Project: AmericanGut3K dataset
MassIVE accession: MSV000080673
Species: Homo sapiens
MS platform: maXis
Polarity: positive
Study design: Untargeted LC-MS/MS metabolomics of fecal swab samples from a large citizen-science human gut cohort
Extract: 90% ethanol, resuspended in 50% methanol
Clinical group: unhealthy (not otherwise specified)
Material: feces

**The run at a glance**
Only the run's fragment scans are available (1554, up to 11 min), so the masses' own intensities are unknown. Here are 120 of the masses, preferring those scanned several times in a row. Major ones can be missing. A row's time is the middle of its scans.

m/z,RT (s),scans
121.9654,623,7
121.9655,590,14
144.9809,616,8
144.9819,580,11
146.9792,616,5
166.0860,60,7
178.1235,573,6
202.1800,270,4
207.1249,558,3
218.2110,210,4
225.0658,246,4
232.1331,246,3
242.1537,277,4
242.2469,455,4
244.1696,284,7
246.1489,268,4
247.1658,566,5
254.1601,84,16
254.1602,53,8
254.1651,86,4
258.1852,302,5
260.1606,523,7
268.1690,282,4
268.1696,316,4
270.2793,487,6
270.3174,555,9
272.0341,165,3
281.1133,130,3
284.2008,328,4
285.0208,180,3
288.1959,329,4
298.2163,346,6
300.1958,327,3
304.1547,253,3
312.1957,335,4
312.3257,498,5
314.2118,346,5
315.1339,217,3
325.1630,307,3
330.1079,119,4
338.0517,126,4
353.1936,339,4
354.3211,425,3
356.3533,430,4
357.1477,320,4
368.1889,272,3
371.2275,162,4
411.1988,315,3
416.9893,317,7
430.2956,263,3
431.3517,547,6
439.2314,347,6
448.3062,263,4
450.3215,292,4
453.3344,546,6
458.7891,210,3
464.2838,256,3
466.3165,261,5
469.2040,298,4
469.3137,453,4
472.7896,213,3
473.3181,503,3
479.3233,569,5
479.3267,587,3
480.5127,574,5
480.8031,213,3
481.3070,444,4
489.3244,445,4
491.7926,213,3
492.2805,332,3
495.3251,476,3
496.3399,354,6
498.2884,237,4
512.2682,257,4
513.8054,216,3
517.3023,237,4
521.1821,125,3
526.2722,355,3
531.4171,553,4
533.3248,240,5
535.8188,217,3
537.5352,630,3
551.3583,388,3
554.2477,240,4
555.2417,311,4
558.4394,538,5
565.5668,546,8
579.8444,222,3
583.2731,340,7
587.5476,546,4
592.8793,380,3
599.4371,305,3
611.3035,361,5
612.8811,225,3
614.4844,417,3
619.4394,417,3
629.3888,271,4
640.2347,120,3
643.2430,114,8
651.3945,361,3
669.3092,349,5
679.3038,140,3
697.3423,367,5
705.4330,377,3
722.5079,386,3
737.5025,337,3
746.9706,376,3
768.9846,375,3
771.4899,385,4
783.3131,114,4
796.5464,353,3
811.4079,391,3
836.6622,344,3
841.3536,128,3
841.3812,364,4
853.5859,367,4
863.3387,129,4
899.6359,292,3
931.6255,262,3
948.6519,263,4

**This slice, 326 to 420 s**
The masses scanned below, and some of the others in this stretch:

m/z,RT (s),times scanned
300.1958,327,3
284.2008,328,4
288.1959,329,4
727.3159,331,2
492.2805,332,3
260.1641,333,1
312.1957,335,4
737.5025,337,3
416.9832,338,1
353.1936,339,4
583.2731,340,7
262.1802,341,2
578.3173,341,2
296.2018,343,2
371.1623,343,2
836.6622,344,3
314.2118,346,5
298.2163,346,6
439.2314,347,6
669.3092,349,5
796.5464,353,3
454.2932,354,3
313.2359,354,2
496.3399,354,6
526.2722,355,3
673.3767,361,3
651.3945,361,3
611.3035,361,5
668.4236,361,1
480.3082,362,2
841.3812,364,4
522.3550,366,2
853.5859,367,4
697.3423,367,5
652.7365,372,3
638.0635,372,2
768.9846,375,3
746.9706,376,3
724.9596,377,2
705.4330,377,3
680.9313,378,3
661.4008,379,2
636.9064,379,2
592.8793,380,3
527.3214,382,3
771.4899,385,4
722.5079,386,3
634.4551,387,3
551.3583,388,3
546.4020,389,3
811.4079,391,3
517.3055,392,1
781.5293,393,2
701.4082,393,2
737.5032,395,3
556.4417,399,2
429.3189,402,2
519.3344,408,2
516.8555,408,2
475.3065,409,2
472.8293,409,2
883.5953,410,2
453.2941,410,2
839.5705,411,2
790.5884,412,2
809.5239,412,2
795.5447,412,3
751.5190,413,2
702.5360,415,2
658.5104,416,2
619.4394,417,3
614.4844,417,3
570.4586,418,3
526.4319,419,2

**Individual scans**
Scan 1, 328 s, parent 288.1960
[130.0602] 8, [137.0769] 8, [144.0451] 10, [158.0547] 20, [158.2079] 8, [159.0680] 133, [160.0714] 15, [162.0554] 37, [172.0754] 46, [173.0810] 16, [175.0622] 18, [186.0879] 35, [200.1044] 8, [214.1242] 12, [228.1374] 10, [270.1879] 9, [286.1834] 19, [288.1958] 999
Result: Composition C18H26NO2+; not identified further. Estimated probability 0.96. Class: Quinolines and derivatives. A better scan would help confirm this.
Fragment ions:
- 288.1958: C18H26NO2+ precursor
- 228.1374: C15H18NO+
- 175.0622: C10H9NO2+•
- 172.0754: C11H10NO+
- 162.0554: C9H8NO2+
- 159.0680: C10H9NO+•

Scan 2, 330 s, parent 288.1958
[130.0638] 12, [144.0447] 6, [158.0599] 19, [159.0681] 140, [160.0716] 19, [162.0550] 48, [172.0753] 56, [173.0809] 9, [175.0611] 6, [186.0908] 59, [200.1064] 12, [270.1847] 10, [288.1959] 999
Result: Composition C18H26NO2+; not identified further. Estimated probability 1.00.
Fragment ions:
- 288.1959: C18H26NO2+ precursor
- 270.1847: C18H24NO+
- 200.1064: C13H14NO+
- 186.0908: C12H12NO+
- 172.0753: C11H10NO+
- 162.0550: C9H8NO2+
- 159.0681: C10H9NO+•
- 158.0599: C10H8NO+
- 144.0447: C9H6NO+

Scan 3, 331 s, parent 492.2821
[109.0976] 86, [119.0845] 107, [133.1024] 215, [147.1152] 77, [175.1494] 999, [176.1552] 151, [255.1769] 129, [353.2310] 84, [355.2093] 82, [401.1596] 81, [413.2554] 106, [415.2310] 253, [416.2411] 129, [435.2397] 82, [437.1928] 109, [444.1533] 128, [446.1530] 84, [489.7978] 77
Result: Ion formula probably C23H42NO10+. A better scan would help confirm this.

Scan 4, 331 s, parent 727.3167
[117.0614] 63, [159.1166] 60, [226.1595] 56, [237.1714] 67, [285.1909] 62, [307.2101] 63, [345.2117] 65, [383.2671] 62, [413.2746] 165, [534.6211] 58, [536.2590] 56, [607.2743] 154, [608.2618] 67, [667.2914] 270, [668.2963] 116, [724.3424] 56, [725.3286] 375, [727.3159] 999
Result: Ion formula probably C33H52NaO16+. This ion alone may not settle the call.

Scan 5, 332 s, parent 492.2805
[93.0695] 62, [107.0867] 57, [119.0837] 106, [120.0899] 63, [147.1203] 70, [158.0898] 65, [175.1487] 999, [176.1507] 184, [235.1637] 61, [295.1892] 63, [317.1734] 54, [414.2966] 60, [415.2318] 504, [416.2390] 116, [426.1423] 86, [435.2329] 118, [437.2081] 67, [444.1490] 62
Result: C23H42NO10+; most likely C23H38O10 as [M+NH4]+. No structure assigned. A better scan would help confirm this. Estimated probability 0.87.
Fragment ions:
- 416.2390: C21H36O8+•
- 415.2318: C21H35O8+
- 295.1892: C17H27O4+
- 175.1487: C13H19+
- 93.0695: C7H9+

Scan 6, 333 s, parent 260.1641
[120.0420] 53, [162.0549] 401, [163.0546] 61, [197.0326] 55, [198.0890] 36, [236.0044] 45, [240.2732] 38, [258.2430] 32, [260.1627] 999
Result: Ranked ion formulas (unconfirmed): C16H22NO2+ 0.26.

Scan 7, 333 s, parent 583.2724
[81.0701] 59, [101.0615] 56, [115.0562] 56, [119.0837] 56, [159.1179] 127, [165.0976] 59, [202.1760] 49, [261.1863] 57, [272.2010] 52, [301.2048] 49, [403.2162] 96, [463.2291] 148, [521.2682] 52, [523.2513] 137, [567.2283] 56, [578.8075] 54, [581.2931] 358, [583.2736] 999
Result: Ion formula probably C27H44NaO12+.

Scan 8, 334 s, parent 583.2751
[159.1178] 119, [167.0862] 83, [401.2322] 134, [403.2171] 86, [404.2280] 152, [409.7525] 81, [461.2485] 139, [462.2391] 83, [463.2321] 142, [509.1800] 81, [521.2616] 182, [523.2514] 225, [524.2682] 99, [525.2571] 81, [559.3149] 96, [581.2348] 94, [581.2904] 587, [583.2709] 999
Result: Ion formula probably C29H43O12+. A better scan would help confirm this.

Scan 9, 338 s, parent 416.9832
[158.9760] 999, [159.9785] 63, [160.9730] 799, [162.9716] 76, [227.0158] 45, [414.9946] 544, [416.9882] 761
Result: Likely inorganic or metal-containing ion. Estimated probability 0.80.

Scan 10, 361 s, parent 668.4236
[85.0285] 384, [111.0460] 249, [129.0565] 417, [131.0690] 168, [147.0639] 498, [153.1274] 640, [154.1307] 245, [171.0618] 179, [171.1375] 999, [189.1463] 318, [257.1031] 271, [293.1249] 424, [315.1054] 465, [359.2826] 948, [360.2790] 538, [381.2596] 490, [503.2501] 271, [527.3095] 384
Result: Composition C32H62NO13+; not identified further.

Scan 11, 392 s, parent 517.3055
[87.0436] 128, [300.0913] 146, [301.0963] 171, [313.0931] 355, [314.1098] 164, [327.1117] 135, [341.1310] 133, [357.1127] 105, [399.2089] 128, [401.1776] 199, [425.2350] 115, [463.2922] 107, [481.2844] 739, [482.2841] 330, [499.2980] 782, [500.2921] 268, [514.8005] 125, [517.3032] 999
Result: Precursor loses 2 H2O to 481.2844. Fragments with one fitting formula: 87.0436 C4H7O2+.

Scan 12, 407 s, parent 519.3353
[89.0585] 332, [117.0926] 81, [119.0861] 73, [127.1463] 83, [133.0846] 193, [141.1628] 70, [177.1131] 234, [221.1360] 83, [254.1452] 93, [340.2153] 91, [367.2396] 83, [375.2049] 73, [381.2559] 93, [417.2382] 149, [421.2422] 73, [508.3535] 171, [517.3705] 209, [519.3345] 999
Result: Unassigned.

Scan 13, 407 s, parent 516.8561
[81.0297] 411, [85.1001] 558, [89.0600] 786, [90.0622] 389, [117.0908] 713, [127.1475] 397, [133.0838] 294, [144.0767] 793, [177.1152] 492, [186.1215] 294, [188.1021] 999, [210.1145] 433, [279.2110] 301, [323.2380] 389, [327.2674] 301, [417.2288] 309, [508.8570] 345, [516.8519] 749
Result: Fragments with one fitting formula: 144.0767 C5H10N3O2+, 127.1475 C9H19+, 117.0908 C6H13O2+, 89.0600 C4H9O2+. Possible markers: 89.0600 (polyethylene glycol unit).

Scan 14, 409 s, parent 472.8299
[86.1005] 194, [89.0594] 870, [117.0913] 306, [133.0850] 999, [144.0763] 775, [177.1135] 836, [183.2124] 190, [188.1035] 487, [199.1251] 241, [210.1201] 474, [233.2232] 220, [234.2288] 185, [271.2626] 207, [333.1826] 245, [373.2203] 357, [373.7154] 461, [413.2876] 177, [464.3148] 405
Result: Fragments with one fitting formula: 144.0763 C5H10N3O2+, 89.0594 C4H9O2+. Possible markers: 89.0594 (polyethylene glycol unit).

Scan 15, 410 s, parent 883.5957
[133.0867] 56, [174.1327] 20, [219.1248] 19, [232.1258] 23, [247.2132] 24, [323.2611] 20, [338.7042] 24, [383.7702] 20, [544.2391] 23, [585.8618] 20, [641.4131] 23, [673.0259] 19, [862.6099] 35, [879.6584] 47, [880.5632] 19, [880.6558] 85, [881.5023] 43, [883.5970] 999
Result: Ion formula probably C43H88NaO16+. This ion alone may not settle the call.

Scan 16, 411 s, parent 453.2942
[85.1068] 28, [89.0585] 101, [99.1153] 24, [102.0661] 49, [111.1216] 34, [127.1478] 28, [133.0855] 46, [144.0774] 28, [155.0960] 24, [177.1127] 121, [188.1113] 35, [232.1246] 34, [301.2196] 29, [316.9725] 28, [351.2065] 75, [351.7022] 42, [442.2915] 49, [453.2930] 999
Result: Fragments with one fitting formula: 133.0855 C6H13O3+, 127.1478 C9H19+, 102.0661 C3H8N3O+. Possible markers: 133.0855 (polyethylene glycol unit).

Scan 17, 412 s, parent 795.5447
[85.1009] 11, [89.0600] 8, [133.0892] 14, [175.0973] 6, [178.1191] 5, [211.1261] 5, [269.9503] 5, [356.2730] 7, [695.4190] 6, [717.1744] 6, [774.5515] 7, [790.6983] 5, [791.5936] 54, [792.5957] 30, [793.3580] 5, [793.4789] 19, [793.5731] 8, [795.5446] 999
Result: Ion formula probably C39H80NaO14+. This ion alone may not settle the call.

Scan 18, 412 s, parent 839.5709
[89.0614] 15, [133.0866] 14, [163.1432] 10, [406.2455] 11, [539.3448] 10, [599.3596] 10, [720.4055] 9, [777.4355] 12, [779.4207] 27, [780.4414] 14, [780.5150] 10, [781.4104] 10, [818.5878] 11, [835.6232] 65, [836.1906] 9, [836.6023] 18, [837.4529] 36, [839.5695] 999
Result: Ion formula probably C41H84NaO15+. This ion alone may not settle the call.

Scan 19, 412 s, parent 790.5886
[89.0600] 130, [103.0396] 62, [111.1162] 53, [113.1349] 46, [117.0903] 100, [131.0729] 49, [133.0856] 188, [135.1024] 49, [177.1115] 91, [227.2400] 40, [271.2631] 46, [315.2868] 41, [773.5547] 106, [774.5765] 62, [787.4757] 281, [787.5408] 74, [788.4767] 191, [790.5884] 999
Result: Ion formula probably C39H84NO14+. A better scan would help confirm this.

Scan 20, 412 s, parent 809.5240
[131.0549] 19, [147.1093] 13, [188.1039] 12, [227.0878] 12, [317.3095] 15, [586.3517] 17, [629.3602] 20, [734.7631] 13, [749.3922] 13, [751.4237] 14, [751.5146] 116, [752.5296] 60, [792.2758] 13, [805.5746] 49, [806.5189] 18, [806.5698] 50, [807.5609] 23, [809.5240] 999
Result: Ion formula probably C39H78NaO15+. A better scan would help confirm this.

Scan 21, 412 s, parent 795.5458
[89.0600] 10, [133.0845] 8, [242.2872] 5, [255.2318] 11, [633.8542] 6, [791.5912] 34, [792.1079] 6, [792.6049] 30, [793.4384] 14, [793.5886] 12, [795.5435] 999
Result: Ion formula probably C39H80NaO14+. This ion alone may not settle the call.

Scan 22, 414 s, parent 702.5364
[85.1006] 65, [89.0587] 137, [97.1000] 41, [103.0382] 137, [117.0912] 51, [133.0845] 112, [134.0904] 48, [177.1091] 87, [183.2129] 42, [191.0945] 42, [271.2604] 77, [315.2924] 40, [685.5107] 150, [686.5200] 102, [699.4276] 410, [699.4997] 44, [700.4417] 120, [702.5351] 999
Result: Ion formula probably C35H76NO12+. A better scan would help confirm this.

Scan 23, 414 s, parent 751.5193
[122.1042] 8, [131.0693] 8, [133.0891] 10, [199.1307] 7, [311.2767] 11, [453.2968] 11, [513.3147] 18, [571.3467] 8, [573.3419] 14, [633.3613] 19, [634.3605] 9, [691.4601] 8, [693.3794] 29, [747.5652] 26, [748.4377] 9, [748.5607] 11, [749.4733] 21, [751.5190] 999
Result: Ion formula probably C37H76NaO13+. This ion alone may not settle the call.

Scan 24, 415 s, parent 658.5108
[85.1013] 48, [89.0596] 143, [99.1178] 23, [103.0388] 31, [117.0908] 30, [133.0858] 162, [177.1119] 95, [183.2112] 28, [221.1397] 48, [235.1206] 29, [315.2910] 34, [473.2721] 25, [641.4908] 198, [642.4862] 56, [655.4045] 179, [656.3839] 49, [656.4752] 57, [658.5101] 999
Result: Composition C33H72NO11+; not identified further.

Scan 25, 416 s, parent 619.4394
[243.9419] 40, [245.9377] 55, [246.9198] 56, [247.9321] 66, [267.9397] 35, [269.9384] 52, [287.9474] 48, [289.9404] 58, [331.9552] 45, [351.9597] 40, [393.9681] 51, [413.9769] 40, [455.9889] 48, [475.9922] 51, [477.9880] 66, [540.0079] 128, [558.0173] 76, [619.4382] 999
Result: Composition C31H64NaO10+; not identified further. This ion alone may not settle the call.

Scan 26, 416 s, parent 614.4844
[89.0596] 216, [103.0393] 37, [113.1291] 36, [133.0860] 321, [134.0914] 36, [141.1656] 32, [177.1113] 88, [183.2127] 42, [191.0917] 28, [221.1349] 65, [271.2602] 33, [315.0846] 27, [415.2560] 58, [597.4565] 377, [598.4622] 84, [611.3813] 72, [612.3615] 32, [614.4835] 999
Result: Tentatively CCCCCCCCCCCCCOCCOCCOCCOCCOCCOCCOCCOCCOCCO or a related isomer (C31H64O10, [M+NH4]+). Estimated probability 0.51. Class: Organooxygen compounds.
Fragment ions:
- 614.4835: C31H68NO10+ precursor
- 597.4565: C31H65O10+
- 191.0917: C8H15O5+
- 177.1113: C8H17O4+
- 133.0860: C6H13O3+
- 103.0393: C4H7O3+
- 89.0596: C4H9O2+
Possible structures for C31H64O10 [M+NH4]+ (probability):
- CCCCCCCCCCCCCOCCOCCOCCOCCOCCOCCOCCOCCOCCO (37%)
- CC(C)CCCCCCCCCCOCCOCCOCCOCCOCCOCCOCCOCCOCCO (6%)
- CCCCCCCCCCC(C)COCCOCCOCCOCCOCCOCCOCCOCCOCCO (4%)
- other (53%)

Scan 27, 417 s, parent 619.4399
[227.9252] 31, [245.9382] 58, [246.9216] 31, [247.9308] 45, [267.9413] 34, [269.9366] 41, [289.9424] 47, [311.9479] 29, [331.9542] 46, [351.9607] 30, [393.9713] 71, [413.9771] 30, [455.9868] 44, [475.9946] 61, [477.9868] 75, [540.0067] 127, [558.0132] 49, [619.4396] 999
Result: Comes out with scan 26, and together they fit one molecule, C31H64O10, as [M+NH4]+ there and [M+Na]+ here. That would make the ion C31H64NaO10+.

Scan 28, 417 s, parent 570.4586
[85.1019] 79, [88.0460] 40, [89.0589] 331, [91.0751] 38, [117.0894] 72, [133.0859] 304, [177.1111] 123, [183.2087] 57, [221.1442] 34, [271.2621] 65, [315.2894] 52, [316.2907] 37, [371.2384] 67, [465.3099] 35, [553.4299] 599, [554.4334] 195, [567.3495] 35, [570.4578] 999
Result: C29H64NO9+; most likely C29H60O9 as [M+NH4]+. No structure assigned. A better scan would help confirm this. Estimated probability 0.88.
Fragment ions:
- 570.4578: C29H64NO9+ precursor
- 553.4299: C29H61O9+
- 271.2621: C17H35O2+
- 177.1111: C8H17O4+
- 133.0859: C6H13O3+
- 91.0751: C4H11O2+
- 89.0589: C4H9O2+
- 85.1019: C6H13+

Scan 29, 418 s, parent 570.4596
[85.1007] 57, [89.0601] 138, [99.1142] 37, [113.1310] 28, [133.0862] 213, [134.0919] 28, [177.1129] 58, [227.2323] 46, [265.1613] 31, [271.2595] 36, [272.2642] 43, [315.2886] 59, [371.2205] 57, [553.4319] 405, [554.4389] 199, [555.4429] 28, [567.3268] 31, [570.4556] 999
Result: Ion formula probably C29H64NO9+. A better scan would help confirm this.

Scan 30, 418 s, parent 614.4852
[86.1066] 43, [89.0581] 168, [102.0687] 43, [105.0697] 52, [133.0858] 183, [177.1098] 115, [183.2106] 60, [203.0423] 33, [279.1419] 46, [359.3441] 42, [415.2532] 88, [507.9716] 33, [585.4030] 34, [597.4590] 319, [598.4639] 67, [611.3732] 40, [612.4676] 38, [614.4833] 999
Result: Ion formula probably C31H68NO10+. A better scan would help confirm this.

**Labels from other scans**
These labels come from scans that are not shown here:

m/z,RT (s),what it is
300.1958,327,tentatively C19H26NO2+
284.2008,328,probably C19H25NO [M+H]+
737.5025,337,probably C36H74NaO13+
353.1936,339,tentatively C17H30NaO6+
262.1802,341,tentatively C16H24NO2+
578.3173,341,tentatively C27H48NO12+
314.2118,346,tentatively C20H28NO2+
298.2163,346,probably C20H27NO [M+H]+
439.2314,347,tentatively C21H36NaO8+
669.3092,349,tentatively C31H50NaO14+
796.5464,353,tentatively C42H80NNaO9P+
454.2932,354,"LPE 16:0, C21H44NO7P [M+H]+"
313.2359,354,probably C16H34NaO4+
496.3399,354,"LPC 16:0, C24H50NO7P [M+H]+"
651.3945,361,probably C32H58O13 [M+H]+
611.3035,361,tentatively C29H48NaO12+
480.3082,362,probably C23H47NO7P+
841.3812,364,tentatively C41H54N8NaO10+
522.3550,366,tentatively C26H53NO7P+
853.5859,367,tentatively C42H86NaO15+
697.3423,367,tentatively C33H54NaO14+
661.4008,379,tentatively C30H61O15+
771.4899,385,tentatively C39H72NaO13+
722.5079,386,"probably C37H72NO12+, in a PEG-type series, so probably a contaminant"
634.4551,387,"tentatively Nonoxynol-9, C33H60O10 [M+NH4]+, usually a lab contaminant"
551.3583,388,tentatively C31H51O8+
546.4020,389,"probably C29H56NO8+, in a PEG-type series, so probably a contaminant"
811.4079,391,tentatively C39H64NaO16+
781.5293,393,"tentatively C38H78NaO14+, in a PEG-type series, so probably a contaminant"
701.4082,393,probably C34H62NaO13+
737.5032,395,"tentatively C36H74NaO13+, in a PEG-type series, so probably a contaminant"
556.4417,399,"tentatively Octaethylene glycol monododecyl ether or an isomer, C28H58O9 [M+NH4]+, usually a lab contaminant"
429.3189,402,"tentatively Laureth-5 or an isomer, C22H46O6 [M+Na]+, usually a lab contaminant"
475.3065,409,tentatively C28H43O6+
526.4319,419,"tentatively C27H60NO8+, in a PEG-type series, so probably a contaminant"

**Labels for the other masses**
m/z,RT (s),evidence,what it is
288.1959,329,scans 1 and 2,probably C18H26NO2+
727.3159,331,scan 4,tentatively C33H52NaO16+
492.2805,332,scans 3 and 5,probably C23H38O10 [M+NH4]+
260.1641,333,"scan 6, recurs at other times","unlabelled (perhaps background, or a peak's tail)"
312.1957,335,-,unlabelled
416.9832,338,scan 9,probably an inorganic or metal-containing ion
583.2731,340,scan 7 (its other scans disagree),tentatively C27H44NaO12+
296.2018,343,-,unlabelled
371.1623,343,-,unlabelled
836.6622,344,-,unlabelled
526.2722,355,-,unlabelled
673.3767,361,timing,probably [M+Na]+ of the molecule that gives 651.3945 (C32H58O13)
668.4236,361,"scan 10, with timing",probably [M+NH4]+ of the molecule that gives 651.3945 (C32H58O13)
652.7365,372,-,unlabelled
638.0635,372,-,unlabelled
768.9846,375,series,"probably a PEG-type polymer or detergent, one of a series with steps of C2H4O"
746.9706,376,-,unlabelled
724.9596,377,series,"probably a PEG-type polymer or detergent, one of a series with steps of C2H4O"
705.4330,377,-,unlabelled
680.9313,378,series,"probably a PEG-type polymer or detergent, one of a series with steps of C2H4O"
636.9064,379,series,"probably a PEG-type polymer or detergent, one of a series with steps of C2H4O"
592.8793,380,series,"probably a PEG-type polymer or detergent, one of a series with steps of C2H4O"
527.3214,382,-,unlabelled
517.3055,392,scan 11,unlabelled
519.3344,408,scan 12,unlabelled
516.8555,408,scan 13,unlabelled
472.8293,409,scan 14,unlabelled
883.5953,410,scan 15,tentatively C43H88NaO16+
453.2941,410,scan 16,unlabelled
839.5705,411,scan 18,tentatively C41H84NaO15+
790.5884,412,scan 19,"tentatively C39H84NO14+, in a PEG-type series, so probably a contaminant"
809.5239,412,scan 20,"tentatively C39H78NaO15+, in a PEG-type series, so probably a contaminant"
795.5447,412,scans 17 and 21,tentatively C39H80NaO14+
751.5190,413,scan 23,tentatively C37H76NaO13+
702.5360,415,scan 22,"tentatively C35H76NO12+, in a PEG-type series, so probably a contaminant"
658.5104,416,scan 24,"probably C33H72NO11+, in a PEG-type series, so probably a contaminant"
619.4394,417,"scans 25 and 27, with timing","probably [M+Na]+ of the molecule that gives 614.4844 (tentatively CCCCCCCCCCCCCOCCOCCOCCOCCOCCOCCOCCOCCOCCO or an isomer), usually a lab contaminant"
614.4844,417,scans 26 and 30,"tentatively CCCCCCCCCCCCCOCCOCCOCCOCCOCCOCCOCCOCCOCCO or an isomer, C31H64O10 [M+NH4]+, usually a lab contaminant"
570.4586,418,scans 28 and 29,"probably C29H60O9 [M+NH4]+, in a PEG-type series, so probably a contaminant"

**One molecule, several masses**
- At 361 s, 3 masses probably come from one molecule, C32H58O13: 651.3945 [M+H]+, 673.3767 [M+Na]+ and 668.4236 [M+NH4]+.
- At 417 s, 2 masses probably come from one molecule, tentatively CCCCCCCCCCCCCOCCOCCOCCOCCOCCOCCOCCOCCOCCO or an isomer (C31H64O10), usually a lab contaminant: 614.4844 [M+NH4]+ and 619.4394 [M+Na]+.